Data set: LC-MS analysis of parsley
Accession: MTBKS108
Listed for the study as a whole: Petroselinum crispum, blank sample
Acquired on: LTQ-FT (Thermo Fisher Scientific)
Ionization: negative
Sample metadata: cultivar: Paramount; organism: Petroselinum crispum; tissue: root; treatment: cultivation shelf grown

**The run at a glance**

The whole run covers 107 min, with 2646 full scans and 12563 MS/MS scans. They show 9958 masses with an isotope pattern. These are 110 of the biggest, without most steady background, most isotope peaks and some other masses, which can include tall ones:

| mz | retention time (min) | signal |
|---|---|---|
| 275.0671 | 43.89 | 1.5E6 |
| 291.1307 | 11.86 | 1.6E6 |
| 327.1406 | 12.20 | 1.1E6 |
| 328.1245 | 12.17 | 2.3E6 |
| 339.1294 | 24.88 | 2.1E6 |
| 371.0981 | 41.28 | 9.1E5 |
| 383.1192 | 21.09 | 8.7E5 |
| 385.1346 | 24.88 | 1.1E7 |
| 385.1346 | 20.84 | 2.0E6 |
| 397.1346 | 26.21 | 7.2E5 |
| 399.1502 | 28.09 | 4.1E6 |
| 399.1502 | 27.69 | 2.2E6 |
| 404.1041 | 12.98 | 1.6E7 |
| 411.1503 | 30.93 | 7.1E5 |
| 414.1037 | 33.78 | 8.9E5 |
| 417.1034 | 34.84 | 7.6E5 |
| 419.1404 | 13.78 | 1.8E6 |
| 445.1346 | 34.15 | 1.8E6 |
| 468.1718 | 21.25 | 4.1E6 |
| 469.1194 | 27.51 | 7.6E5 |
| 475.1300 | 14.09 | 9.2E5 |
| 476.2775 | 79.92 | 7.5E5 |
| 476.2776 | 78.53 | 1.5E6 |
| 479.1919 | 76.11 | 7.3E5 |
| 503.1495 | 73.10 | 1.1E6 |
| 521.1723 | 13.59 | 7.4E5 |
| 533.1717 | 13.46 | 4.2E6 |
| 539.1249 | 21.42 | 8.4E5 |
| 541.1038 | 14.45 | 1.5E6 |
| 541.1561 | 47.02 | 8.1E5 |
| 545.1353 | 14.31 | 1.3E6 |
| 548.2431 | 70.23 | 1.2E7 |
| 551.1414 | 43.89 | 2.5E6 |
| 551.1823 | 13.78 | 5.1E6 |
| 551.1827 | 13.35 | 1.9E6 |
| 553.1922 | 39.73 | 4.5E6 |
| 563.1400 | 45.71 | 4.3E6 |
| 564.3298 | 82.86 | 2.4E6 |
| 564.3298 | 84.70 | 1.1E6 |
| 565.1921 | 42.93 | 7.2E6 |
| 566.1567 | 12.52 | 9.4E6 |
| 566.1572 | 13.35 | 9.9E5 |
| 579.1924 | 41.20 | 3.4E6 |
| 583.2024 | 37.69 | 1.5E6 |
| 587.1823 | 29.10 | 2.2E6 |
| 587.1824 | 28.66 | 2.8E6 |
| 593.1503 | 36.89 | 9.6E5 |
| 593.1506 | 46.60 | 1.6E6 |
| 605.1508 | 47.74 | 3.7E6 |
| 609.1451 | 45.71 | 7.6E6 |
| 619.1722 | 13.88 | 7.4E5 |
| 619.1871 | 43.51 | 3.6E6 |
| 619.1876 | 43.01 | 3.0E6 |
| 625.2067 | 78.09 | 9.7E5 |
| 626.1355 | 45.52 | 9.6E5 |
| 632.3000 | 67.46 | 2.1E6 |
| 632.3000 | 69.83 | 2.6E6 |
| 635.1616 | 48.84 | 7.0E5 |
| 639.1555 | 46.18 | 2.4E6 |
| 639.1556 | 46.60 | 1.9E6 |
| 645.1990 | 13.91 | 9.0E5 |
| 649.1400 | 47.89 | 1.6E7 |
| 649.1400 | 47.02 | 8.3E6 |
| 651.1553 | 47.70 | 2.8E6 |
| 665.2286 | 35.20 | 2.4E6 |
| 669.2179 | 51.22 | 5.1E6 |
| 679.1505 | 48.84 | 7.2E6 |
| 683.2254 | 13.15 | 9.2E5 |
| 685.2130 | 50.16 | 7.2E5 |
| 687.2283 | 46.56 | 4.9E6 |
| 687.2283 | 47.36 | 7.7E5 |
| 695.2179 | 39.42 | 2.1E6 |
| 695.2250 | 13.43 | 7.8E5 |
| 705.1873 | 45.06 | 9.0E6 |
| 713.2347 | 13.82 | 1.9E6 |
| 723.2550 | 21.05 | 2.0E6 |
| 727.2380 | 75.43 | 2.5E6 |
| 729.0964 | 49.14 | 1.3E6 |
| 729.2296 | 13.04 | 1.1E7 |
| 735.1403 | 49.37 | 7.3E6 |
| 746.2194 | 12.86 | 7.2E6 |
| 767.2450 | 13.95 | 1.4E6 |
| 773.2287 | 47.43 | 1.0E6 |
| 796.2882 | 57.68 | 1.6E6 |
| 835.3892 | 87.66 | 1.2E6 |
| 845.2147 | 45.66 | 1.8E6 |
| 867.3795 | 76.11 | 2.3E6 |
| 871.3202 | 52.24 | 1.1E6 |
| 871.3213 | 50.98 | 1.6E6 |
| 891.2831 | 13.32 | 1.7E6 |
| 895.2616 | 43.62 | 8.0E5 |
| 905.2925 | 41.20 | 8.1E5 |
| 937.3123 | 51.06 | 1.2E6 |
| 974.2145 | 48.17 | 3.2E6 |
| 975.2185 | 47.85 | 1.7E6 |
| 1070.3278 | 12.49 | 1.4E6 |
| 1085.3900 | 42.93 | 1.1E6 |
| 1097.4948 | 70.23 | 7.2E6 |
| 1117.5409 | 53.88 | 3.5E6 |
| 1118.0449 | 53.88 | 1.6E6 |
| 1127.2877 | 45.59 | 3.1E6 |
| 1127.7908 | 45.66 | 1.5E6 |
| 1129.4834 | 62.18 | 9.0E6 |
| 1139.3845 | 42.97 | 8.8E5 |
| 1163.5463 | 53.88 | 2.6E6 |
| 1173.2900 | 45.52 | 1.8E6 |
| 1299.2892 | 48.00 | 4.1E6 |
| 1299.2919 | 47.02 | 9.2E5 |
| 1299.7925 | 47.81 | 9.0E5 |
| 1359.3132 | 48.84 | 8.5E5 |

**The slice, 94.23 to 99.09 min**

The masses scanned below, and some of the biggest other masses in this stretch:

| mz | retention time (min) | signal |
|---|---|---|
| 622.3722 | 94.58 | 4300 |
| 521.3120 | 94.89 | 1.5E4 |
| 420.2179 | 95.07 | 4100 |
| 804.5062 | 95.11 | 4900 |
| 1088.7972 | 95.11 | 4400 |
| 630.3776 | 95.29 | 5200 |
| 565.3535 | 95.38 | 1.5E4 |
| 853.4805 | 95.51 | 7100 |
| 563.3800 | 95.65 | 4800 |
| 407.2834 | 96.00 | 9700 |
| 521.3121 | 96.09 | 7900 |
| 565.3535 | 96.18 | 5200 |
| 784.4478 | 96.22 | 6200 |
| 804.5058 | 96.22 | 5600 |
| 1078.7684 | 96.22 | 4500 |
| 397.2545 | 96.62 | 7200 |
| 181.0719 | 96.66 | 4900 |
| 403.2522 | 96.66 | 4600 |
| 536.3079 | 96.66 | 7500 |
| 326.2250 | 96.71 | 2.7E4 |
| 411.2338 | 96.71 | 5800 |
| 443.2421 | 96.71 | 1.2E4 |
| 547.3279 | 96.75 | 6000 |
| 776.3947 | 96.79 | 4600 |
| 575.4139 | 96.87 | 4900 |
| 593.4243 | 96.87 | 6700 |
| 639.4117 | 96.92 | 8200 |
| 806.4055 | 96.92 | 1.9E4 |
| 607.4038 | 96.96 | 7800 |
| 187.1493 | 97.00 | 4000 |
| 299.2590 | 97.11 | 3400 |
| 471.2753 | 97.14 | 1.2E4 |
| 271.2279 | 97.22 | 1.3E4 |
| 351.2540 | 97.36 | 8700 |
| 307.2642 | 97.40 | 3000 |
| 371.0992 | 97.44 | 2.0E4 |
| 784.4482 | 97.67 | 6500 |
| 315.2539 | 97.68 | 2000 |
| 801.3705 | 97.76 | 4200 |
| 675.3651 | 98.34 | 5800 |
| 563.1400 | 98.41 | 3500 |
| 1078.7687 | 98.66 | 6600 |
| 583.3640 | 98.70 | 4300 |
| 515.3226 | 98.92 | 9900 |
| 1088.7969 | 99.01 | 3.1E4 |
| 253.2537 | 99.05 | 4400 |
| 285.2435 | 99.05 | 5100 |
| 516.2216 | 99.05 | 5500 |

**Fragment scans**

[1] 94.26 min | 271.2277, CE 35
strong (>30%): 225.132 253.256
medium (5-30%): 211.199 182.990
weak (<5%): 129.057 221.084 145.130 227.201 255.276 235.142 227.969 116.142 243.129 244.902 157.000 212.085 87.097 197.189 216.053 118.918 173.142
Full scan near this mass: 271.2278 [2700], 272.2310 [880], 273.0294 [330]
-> Best ion formula, uncertain: C16H31O3-. Some main peaks are unassigned, so the spectrum may be mixed.

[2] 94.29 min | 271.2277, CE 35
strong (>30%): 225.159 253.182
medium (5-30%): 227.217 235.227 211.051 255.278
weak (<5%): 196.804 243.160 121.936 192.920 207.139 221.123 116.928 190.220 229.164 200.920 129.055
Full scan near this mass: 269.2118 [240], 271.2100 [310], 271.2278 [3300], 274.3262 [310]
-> Best ion formula, uncertain: C16H31O3-. Some main peaks are unassigned, so the spectrum may be mixed.

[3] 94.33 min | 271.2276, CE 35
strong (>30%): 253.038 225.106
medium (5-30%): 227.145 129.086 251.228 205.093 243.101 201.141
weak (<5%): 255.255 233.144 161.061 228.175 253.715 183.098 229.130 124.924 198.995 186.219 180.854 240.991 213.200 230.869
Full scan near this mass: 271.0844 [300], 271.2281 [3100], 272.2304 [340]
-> Best ion formula, uncertain: C16H31O3-. Some main peaks are unassigned, so the spectrum may be mixed.

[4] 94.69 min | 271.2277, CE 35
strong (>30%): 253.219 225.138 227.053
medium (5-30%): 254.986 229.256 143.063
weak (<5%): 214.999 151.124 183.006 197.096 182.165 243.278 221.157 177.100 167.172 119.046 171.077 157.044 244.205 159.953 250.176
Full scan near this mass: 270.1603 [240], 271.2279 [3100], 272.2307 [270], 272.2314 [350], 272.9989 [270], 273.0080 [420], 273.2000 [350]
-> Best ion formula, uncertain: C16H31O3-. Some main peaks are unassigned, so the spectrum may be mixed.

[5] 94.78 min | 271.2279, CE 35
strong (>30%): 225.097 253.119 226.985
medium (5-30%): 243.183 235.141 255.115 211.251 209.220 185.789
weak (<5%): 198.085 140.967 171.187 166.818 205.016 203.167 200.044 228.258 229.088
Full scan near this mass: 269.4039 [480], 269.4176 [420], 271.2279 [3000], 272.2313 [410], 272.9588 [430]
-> Best ion formula, uncertain: C16H31O3-. Some main peaks are unassigned, so the spectrum may be mixed.

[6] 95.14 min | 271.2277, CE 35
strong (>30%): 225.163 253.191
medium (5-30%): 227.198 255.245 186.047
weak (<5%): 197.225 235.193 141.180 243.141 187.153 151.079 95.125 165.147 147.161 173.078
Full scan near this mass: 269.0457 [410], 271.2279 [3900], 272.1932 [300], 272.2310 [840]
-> Best ion formula, uncertain: C16H31O3-. Some main peaks are unassigned, so the spectrum may be mixed.

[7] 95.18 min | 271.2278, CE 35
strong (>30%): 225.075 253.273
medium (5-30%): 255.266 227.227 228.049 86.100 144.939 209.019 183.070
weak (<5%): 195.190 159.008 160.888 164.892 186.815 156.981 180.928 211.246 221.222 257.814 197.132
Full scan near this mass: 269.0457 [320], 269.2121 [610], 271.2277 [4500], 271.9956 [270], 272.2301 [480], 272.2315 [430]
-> Best ion formula, uncertain: C16H31O3-. Some main peaks are unassigned, so the spectrum may be mixed.

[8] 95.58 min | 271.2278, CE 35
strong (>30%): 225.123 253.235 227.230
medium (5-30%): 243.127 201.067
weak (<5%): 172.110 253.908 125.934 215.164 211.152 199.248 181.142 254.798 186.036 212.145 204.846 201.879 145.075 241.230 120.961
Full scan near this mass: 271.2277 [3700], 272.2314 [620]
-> Best ion formula, uncertain: C16H31O3-. Some main peaks are unassigned, so the spectrum may be mixed.

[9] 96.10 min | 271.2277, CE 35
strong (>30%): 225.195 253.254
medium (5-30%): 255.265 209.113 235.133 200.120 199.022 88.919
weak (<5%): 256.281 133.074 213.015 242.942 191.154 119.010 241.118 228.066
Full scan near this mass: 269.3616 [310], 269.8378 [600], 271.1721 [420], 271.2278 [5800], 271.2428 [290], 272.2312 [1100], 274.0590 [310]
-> Best ion formula, uncertain: C16H31O3-. Some main peaks are unassigned, so the spectrum may be mixed.

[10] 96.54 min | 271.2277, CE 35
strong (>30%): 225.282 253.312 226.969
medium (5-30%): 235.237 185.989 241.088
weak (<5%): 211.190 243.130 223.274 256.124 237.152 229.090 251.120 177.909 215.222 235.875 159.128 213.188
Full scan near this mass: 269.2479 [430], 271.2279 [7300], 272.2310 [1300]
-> Best ion formula, uncertain: C16H31O3-. Some main peaks are unassigned, so the spectrum may be mixed.

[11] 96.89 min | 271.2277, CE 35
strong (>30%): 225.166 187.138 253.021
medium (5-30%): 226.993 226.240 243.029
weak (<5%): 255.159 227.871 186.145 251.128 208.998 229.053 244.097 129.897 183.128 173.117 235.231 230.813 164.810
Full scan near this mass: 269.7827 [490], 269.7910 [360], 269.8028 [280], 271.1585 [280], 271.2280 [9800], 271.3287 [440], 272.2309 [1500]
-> Best ion formula, uncertain: C16H31O3-. Some main peaks are unassigned, so the spectrum may be mixed.

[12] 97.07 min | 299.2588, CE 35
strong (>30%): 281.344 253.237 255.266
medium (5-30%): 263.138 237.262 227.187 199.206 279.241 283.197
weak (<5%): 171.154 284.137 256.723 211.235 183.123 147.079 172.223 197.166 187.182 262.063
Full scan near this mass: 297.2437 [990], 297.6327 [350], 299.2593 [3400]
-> Best ion formula, uncertain: C18H35O3-. Some main peaks are unassigned, so the spectrum may be mixed.

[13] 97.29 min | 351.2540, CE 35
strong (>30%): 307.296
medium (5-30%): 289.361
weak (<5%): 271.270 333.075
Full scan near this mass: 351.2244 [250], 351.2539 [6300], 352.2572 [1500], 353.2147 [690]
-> Best ion formula, uncertain: C21H35O4-. A better scan would help confirm this. Some main peaks are unassigned, so the spectrum may be mixed.

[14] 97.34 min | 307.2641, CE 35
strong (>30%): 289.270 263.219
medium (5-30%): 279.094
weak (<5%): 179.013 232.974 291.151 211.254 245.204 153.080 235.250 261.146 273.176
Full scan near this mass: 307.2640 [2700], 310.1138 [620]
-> Best ion formula, uncertain: C20H35O2-. Some main peaks are unassigned, so the spectrum may be mixed.

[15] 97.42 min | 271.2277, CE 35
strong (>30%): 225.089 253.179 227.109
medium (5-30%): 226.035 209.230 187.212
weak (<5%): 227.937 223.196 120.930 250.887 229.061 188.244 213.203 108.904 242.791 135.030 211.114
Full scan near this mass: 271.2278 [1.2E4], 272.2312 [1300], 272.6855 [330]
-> Ion formula C16H31O3-; adduct and structure open. A better scan would help confirm this. Some main peaks are unassigned, so the spectrum may be mixed.

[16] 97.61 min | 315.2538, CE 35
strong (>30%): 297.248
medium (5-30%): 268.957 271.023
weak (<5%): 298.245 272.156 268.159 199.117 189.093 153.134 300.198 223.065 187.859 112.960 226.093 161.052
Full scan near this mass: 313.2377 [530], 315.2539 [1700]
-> Likely formula C18H36O4 ([M-H]-, ion C18H35O4-). Some main peaks are unassigned, so the spectrum may be mixed.

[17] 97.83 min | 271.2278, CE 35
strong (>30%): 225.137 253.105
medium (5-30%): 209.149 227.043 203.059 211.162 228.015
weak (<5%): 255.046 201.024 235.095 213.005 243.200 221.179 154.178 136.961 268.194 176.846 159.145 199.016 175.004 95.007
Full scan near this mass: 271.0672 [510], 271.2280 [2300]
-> Best ion formula, uncertain: C16H31O3-. Some main peaks are unassigned, so the spectrum may be mixed.

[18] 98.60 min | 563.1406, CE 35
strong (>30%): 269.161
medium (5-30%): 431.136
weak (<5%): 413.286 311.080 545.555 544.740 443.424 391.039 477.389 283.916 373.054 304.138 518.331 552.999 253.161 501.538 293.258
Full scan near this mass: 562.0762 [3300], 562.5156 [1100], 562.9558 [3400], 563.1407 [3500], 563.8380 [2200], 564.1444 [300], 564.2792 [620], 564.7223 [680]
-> Best ion formula, uncertain: C26H27O14-. The spectrum may be mixed.

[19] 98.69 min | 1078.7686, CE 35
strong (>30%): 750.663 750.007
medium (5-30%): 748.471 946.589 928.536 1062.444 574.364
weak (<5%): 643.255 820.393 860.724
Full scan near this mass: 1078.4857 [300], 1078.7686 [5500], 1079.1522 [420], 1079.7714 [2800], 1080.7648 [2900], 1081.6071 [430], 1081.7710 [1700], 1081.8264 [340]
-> Tentatively the lipid PS 53:5 (C59H106NO10P, [M+CH3COO]-). (p = 0.55).
Assigned peaks: 748.471: C42H69O9P-•; 750.663: C46H88NO6-

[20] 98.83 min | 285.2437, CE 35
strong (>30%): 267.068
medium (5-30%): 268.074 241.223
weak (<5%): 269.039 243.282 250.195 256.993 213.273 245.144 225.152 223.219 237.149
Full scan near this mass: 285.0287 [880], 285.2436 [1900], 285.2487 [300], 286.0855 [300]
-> Best ion formula, uncertain: C17H33O3-. A better scan would help confirm this. Some main peaks are unassigned, so the spectrum may be mixed.

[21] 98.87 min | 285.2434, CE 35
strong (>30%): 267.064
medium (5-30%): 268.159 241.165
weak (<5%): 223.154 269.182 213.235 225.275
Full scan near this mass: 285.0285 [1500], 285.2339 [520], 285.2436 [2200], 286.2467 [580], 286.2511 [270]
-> Best ion formula, uncertain: C17H33O3-. A better scan would help confirm this. Some main peaks are unassigned, so the spectrum may be mixed.

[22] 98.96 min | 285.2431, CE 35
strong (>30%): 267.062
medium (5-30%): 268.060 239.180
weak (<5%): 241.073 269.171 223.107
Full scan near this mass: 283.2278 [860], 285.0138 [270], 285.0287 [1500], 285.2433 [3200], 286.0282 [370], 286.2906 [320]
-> Best ion formula, uncertain: C17H33O3-. A better scan would help confirm this. Some main peaks are unassigned, so the spectrum may be mixed.

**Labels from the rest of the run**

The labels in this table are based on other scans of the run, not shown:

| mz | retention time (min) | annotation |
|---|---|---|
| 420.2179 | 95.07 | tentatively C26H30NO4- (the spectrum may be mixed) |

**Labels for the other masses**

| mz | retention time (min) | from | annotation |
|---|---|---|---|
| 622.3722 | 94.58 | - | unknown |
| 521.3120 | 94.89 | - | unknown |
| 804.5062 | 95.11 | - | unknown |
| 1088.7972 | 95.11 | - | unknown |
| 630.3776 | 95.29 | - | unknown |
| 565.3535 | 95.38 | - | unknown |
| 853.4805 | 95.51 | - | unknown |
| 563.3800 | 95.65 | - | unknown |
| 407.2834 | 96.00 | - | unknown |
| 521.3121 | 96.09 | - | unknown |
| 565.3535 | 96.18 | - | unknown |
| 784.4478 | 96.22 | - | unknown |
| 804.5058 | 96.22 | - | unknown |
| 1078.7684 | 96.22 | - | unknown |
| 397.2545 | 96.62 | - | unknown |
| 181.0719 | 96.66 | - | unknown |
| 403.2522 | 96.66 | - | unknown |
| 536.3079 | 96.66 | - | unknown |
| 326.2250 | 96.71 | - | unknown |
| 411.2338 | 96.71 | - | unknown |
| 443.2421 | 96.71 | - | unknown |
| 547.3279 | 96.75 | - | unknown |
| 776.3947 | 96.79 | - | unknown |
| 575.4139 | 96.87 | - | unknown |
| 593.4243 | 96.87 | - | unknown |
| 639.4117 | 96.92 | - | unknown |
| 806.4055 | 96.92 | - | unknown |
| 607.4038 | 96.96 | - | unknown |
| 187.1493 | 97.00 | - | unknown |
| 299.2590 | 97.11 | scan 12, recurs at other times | tentatively C18H35O3- (the spectrum may be mixed) (perhaps background, or a peak's tail) |
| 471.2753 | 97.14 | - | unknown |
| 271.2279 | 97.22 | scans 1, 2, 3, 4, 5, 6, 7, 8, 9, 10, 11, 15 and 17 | tentatively C16H31O3- (the spectrum may be mixed) |
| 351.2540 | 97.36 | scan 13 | tentatively C21H35O4- (the spectrum may be mixed) |
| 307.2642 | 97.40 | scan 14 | tentatively C20H35O2- (the spectrum may be mixed) |
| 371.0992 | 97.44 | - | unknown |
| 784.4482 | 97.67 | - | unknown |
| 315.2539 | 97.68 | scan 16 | probably C18H36O4 [M-H]- (the spectrum may be mixed) |
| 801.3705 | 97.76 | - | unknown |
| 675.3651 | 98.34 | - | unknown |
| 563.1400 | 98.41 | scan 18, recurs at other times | tentatively C26H27O14- (the spectrum may be mixed) (perhaps background, or a peak's tail) |
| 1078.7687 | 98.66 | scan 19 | tentatively PS 53:5, C59H106NO10P [M+CH3COO]- |
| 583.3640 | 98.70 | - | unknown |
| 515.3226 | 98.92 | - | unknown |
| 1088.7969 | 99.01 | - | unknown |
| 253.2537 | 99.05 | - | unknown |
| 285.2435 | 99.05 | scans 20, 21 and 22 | tentatively C17H33O3- (the spectrum may be mixed) |
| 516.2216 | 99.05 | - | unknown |